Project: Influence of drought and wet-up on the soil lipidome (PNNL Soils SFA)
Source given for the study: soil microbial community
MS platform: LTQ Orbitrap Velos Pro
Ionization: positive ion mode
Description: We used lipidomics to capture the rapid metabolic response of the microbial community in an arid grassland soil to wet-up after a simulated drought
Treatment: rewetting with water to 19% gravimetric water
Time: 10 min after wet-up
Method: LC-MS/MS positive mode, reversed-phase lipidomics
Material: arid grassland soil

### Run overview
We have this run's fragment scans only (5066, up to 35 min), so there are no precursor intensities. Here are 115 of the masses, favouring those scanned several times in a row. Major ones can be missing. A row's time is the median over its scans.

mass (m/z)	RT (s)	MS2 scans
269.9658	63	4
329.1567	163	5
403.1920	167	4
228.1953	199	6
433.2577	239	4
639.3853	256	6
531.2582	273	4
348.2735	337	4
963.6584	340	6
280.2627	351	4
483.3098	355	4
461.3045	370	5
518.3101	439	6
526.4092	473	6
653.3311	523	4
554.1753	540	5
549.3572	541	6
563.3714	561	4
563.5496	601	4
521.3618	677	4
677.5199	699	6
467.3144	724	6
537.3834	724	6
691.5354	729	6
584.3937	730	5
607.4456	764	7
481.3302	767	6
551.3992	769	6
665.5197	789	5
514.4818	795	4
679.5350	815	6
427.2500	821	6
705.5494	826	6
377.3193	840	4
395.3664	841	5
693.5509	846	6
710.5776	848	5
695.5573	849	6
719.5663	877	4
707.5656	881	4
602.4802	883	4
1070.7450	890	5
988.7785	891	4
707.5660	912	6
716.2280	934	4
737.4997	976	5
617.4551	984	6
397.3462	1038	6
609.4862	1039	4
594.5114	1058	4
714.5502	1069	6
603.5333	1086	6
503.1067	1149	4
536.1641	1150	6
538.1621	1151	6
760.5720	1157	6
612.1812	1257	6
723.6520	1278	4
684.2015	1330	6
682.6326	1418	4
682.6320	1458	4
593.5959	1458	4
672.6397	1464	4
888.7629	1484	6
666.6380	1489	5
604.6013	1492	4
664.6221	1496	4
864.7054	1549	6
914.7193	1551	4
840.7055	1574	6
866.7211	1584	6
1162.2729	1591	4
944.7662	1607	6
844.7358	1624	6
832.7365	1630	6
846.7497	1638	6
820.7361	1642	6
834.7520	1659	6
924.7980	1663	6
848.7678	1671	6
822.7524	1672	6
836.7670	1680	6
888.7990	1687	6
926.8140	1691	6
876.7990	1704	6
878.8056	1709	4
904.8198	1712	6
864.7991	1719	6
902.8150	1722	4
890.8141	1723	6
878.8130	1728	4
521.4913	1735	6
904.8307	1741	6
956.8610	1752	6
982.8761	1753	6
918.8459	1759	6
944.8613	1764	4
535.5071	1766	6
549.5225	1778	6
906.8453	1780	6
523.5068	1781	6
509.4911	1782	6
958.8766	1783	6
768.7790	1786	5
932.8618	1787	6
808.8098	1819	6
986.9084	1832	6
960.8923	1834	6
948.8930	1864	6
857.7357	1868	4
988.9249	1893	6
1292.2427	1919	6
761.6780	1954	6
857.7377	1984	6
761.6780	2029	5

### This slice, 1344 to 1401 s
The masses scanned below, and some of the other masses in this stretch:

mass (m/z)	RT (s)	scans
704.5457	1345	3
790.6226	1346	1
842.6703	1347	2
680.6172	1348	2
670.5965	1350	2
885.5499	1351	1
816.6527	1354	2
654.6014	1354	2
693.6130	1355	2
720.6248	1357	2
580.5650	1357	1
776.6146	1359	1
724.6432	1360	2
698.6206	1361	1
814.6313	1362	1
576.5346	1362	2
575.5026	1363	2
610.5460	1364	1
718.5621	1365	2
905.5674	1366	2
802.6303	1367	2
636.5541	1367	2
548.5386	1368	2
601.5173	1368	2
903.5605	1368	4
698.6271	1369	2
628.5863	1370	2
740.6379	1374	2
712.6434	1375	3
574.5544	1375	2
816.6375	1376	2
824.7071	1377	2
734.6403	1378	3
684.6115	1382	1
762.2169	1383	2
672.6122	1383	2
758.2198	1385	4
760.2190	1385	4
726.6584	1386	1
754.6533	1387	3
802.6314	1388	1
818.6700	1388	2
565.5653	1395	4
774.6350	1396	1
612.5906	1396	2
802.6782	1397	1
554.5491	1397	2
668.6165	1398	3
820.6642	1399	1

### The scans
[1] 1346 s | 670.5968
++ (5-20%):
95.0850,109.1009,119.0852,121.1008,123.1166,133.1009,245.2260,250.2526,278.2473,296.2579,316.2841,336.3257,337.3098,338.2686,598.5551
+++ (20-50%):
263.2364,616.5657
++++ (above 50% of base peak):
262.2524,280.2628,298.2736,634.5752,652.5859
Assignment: A weak lead: Cer 40:1;O5, C40H79NO6, [M+H]+.
Peak assignments: m/z 652.5859 C40H78NO5+ loss of H2O; m/z 634.5752 C40H76NO4+ loss of 2 H2O; m/z 616.5657 C40H74NO3+ loss of 3 H2O; m/z 598.5551 C40H72NO2+; m/z 338.2686 C20H36NO3+; m/z 337.3098 C22H41O2+; m/z 336.3257 C22H42NO+; m/z 316.2841 C18H38NO3+; m/z 298.2736 C18H36NO2+; m/z 296.2579 C18H34NO2+; m/z 280.2628 C18H34NO+; m/z 278.2473 C18H32NO+; m/z 263.2364 C18H31O+; m/z 262.2524 C18H32N+; m/z 250.2526 C17H32N+; m/z 245.2260 C18H29+; m/z 133.1009 C10H13+; m/z 123.1166 C9H15+; m/z 121.1008 C9H13+; m/z 119.0852 C9H11+; m/z 109.1009 C8H13+; m/z 95.0850 C7H11+

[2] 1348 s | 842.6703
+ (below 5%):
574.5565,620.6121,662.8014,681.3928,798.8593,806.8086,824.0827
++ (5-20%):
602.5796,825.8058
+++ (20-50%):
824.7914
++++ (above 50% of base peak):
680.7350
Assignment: Best ion formula, uncertain: C48H92NO10+. A better scan would help confirm this. Much of the strong signal is not assigned to this ion.

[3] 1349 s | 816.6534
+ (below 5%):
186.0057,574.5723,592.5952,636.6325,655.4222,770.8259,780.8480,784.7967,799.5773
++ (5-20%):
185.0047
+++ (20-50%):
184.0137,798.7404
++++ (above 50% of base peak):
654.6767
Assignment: Ion C46H90NO10+, likely [M+H]+ of C46H89NO10; structure open. A better scan would help confirm this.
Peak assignments: m/z 654.6767 C42H88NO3+

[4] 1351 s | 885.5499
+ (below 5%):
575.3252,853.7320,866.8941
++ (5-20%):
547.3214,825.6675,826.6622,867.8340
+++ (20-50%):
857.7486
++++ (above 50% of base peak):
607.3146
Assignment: [M+H]+ of C55H72N4O6; a weak lead is Pheophytin-b, C=Cc1c(C)c2cc3nc(c4c5[nH]c(cc6nc(cc1[nH]2)C(C=O)=C6CC)c(C)c5C(=O)C4C(=O)OC)C(CCC(=O)OCC=C(C)CCCC(C)CCCC(C)CCCC(C)C)C3C or something close to it. Class: Tetrapyrroles and derivatives. A better scan would help confirm this.
Peak assignments: m/z 607.3146 C38H43N2O5+

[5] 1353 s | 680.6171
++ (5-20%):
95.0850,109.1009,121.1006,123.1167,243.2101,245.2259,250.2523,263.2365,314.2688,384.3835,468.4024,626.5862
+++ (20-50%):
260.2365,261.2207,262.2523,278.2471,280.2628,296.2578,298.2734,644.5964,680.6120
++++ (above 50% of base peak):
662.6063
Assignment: Ion C42H82NO5+, likely [M+H]+ of C42H81NO5; structure open.
Peak assignments: m/z 680.6120 precursor; m/z 662.6063 C42H80NO4+ loss of H2O; m/z 644.5964 C42H78NO3+ loss of 2 H2O; m/z 626.5862 C42H76NO2+ loss of 3 H2O; m/z 468.4024 C28H54NO4+; m/z 384.3835 C24H50NO2+; m/z 314.2688 C18H36NO3+; m/z 298.2734 C18H36NO2+; m/z 296.2578 C18H34NO2+; m/z 280.2628 C18H34NO+; m/z 278.2471 C18H32NO+; m/z 263.2365 C18H31O+; m/z 262.2523 C18H32N+; m/z 261.2207 C18H29O+; m/z 260.2365 C18H30N+; m/z 250.2523 C17H32N+; m/z 245.2259 C18H29+; m/z 243.2101 C18H27+; m/z 123.1167 C9H15+; m/z 121.1006 C9H13+; m/z 109.1009 C8H13+; m/z 95.0850 C7H11+

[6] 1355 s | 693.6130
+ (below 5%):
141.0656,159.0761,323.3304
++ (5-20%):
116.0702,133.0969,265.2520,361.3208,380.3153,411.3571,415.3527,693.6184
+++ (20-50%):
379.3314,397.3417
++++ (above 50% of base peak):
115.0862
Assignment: Ion C42H81N2O5+, likely [M+H]+ of C42H80N2O5; structure open. Class: Carboxylic acids and derivatives.
Peak assignments: m/z 693.6184 precursor; m/z 415.3527 C23H47N2O4+; m/z 411.3571 C24H47N2O3+; m/z 397.3417 C23H45N2O3+; m/z 380.3153 C23H42NO3+; m/z 379.3314 C23H43N2O2+; m/z 361.3208 C23H41N2O+; m/z 265.2520 C18H33O+; m/z 159.0761 C6H11N2O3+; m/z 133.0969 C5H13N2O2+; m/z 116.0702 C5H10NO2+; m/z 115.0862 C5H11N2O+
Candidates for C42H80N2O5 [M+H]+, with the chance of each: CCCCCCCCCCCCCCCC(CC(=O)NC(CCCN)C(=O)O)OC(=O)CCCCCCCCCC1CC1CCCCCC 24%; CCCCCCCCCC=CCCCCCCCC(=O)OC(CCCCCCCCC)CCCCCCCC(=O)NC(CCCN)C(=O)O 3%; CCCCCCCCC=CCCCCCCCCC(=O)OC(CCCCCCCCCCCCCCC)CC(=O)NC(CCCN)C(=O)O (in silico) 3%; not listed 70%

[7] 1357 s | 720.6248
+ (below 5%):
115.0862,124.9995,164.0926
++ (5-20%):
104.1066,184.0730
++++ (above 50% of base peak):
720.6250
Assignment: A weak lead: LPC O-33:0, C41H86NO6P, [M+H]+.
Peak assignments: m/z 720.6250 precursor; m/z 184.0730 C5H15NO4P+; m/z 104.1066 C5H14NO+

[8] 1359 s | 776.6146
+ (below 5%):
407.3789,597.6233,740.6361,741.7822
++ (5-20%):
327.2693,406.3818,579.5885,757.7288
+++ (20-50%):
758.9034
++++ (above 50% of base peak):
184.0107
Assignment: Best ion formula, uncertain: C43H87NO8P+. A better scan would help confirm this. Much of the strong signal is not assigned to this ion.

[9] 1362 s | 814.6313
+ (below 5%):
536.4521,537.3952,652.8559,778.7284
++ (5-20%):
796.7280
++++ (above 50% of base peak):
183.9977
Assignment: Best ion formula, uncertain: C46H89NO8P+. A better scan would help confirm this. Much of the strong signal is not assigned to this ion.

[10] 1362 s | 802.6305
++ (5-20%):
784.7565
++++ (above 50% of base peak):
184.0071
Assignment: Best ion formula, uncertain: C45H89NO8P+. A better scan would help confirm this.

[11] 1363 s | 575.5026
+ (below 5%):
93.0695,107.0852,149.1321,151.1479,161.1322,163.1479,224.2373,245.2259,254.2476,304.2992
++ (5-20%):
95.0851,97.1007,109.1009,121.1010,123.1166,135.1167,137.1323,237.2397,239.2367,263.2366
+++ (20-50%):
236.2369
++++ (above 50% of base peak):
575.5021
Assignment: The ion is C37H67O4+. Class: Glycerolipids.
Peak assignments: m/z 575.5021 precursor; m/z 263.2366 C18H31O+; m/z 245.2259 C18H29+; m/z 239.2367 C16H31O+; m/z 163.1479 C12H19+; m/z 161.1322 C12H17+; m/z 151.1479 C11H19+; m/z 149.1321 C11H17+; m/z 137.1323 C10H17+; m/z 135.1167 C10H15+; m/z 123.1166 C9H15+; m/z 121.1010 C9H13+; m/z 109.1009 C8H13+; m/z 107.0852 C8H11+; m/z 97.1007 C7H13+; m/z 95.0851 C7H11+; m/z 93.0695 C7H9+

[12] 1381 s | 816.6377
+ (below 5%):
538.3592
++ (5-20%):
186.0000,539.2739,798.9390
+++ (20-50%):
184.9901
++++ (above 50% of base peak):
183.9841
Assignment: Best ion formula, uncertain: C46H89NO8P+. The selected precursor is its M+2 isotope peak.

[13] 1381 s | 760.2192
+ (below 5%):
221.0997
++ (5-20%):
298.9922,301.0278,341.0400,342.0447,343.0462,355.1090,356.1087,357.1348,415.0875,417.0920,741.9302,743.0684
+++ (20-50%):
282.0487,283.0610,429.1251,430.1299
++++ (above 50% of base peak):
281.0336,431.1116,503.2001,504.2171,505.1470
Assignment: Likely siloxane background ion. A better scan would help confirm this.

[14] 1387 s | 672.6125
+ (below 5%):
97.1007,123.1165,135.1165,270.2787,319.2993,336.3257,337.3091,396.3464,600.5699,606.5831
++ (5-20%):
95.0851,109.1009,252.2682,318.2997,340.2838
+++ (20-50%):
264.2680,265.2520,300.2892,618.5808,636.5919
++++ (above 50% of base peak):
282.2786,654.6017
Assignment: A weak lead: Cer 40:0;O5, C40H81NO6, [M+H]+.
Peak assignments: m/z 654.6017 C40H80NO5+ loss of H2O; m/z 636.5919 C40H78NO4+ loss of 2 H2O; m/z 618.5808 C40H76NO3+ loss of 3 H2O; m/z 340.2838 C20H38NO3+; m/z 336.3257 C22H42NO+; m/z 318.2997 C18H40NO3+; m/z 300.2892 C18H38NO2+; m/z 282.2786 C18H36NO+; m/z 265.2520 C18H33O+; m/z 264.2680 C18H34N+; m/z 252.2682 C17H34N+; m/z 109.1009 C8H13+; m/z 95.0851 C7H11+

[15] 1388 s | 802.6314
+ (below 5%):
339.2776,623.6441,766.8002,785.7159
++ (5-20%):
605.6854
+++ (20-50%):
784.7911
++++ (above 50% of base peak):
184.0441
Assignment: Best ion formula, uncertain: C45H89NO8P+. A better scan would help confirm this.

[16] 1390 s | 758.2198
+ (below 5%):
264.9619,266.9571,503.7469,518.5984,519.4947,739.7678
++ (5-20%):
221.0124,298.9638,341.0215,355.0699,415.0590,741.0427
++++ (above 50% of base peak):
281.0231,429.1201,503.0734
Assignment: Likely siloxane background ion. A better scan would help confirm this.

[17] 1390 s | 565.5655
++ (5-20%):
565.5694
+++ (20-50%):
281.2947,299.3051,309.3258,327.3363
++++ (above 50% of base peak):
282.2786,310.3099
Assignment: [M+H]+ of C36H72N2O2; probably N-[2-(hexadecanoylamino)ethyl]octadecanamide, CCCCCCCCCCCCCCCCCC(=O)NCCNC(=O)CCCCCCCCCCCCCCC or a near isomer. Class: Fatty Acyls.
Peak assignments: m/z 565.5694 precursor; m/z 327.3363 C20H43N2O+; m/z 310.3099 C20H40NO+; m/z 309.3258 C20H41N2+; m/z 299.3051 C18H39N2O+; m/z 282.2786 C18H36NO+; m/z 281.2947 C18H37N2+

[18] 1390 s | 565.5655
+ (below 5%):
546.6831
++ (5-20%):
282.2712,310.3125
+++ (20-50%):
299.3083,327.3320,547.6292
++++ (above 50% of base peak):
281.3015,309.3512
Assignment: Best ion formula, uncertain: C36H73N2O2+. Much of the strong signal is not assigned to this ion.

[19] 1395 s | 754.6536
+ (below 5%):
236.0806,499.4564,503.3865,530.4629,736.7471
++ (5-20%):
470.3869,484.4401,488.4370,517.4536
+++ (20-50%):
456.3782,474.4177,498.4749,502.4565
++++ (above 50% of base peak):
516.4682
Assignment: The ion is C45H88NO7+. A better scan would help confirm this.

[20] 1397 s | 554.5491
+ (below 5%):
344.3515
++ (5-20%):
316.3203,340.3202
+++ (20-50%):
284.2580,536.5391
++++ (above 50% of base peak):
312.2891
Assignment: A weak lead: Cer 35:0;O2, C35H71NO3, [M+H]+.
Peak assignments: m/z 536.5391 C35H70NO2+ loss of H2O; m/z 340.3202 C21H42NO2+; m/z 316.3203 C19H42NO2+; m/z 312.2891 C19H38NO2+; m/z 284.2580 C17H34NO2+

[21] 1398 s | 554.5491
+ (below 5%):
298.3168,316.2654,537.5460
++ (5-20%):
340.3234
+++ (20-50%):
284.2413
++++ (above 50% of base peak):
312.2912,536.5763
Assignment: The ion is C35H72NO3+. A better scan would help confirm this.

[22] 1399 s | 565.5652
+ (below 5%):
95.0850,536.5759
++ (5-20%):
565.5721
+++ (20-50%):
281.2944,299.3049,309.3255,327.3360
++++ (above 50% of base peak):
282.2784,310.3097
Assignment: [M+H]+ of C36H72N2O2; probably N-[2-(hexadecanoylamino)ethyl]octadecanamide, CCCCCCCCCCCCCCCCCC(=O)NCCNC(=O)CCCCCCCCCCCCCCC or a near isomer. Class: Fatty Acyls.
Peak assignments: m/z 327.3360 C20H43N2O+; m/z 310.3097 C20H40NO+; m/z 309.3255 C20H41N2+; m/z 299.3049 C18H39N2O+; m/z 282.2784 C18H36NO+; m/z 281.2944 C18H37N2+

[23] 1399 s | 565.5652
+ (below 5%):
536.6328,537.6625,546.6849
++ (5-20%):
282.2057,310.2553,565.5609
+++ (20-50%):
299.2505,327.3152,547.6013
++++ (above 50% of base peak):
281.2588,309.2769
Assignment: [M+H]+ of C36H72N2O2; a weak lead is N-[2-(hexadecanoylamino)ethyl]octadecanamide, CCCCCCCCCCCCCCCCCC(=O)NCCNC(=O)CCCCCCCCCCCCCCC or something close to it. A better scan would help confirm this.
Peak assignments: m/z 565.5609 precursor; m/z 309.2769 C20H37O2+; m/z 281.2588 C17H33N2O+

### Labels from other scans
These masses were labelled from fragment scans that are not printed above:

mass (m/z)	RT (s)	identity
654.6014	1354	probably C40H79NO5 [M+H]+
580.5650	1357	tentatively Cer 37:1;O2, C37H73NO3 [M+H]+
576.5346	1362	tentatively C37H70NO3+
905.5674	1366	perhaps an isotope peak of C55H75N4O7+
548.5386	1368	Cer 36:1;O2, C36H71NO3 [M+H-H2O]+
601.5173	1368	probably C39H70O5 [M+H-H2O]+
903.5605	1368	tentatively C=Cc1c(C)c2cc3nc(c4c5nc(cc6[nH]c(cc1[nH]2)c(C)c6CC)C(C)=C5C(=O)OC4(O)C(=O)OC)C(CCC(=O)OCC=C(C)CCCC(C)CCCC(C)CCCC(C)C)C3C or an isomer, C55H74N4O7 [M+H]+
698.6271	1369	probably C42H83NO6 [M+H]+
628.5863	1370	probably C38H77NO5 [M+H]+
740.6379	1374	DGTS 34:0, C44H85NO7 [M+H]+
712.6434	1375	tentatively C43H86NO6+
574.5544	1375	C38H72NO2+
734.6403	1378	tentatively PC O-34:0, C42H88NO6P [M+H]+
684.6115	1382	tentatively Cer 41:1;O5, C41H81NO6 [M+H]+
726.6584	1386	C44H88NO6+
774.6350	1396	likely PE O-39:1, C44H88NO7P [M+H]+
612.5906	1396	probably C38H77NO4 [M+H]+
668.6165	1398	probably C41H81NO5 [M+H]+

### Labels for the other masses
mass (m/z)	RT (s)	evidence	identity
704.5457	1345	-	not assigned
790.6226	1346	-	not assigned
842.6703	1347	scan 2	tentatively C48H92NO10+ (the spectrum may be mixed)
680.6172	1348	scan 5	probably C42H81NO5 [M+H]+
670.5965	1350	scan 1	tentatively Cer 40:1;O5, C40H79NO6 [M+H]+
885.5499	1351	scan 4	tentatively Pheophytin-b or an isomer, C55H72N4O6 [M+H]+
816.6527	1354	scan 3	probably C46H89NO10 [M+H]+
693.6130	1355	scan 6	probably C42H80N2O5 [M+H]+
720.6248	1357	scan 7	tentatively LPC O-33:0, C41H86NO6P [M+H]+
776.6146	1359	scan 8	tentatively C43H87NO8P+ (the spectrum may be mixed)
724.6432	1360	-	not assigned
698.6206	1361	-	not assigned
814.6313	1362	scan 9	tentatively C46H89NO8P+ (the spectrum may be mixed)
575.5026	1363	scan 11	C37H67O4+
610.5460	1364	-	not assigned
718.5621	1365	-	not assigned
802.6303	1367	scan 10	tentatively C45H89NO8P+
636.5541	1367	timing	probably [M+NH4]+ of the molecule that gives 601.5173 (C39H70O5)
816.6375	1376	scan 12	perhaps an isotope peak of C46H89NO8P+
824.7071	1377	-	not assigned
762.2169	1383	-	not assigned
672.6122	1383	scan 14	tentatively Cer 40:0;O5, C40H81NO6 [M+H]+
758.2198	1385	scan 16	probably a siloxane background ion
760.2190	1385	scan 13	probably a siloxane background ion
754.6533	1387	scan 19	probably C45H88NO7+
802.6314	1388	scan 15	tentatively C45H89NO8P+
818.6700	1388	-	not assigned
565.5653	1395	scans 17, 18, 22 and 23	likely N-[2-(hexadecanoylamino)ethyl]octadecanamide or an isomer, C36H72N2O2 [M+H]+, usually a lab contaminant
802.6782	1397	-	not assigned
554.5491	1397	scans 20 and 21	tentatively Cer 35:0;O2, C35H71NO3 [M+H]+
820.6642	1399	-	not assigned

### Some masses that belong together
- At 1368 s, 2 masses probably come from one molecule, C39H70O5: 601.5173 [M+H-H2O]+ and 636.5541 [M+NH4]+.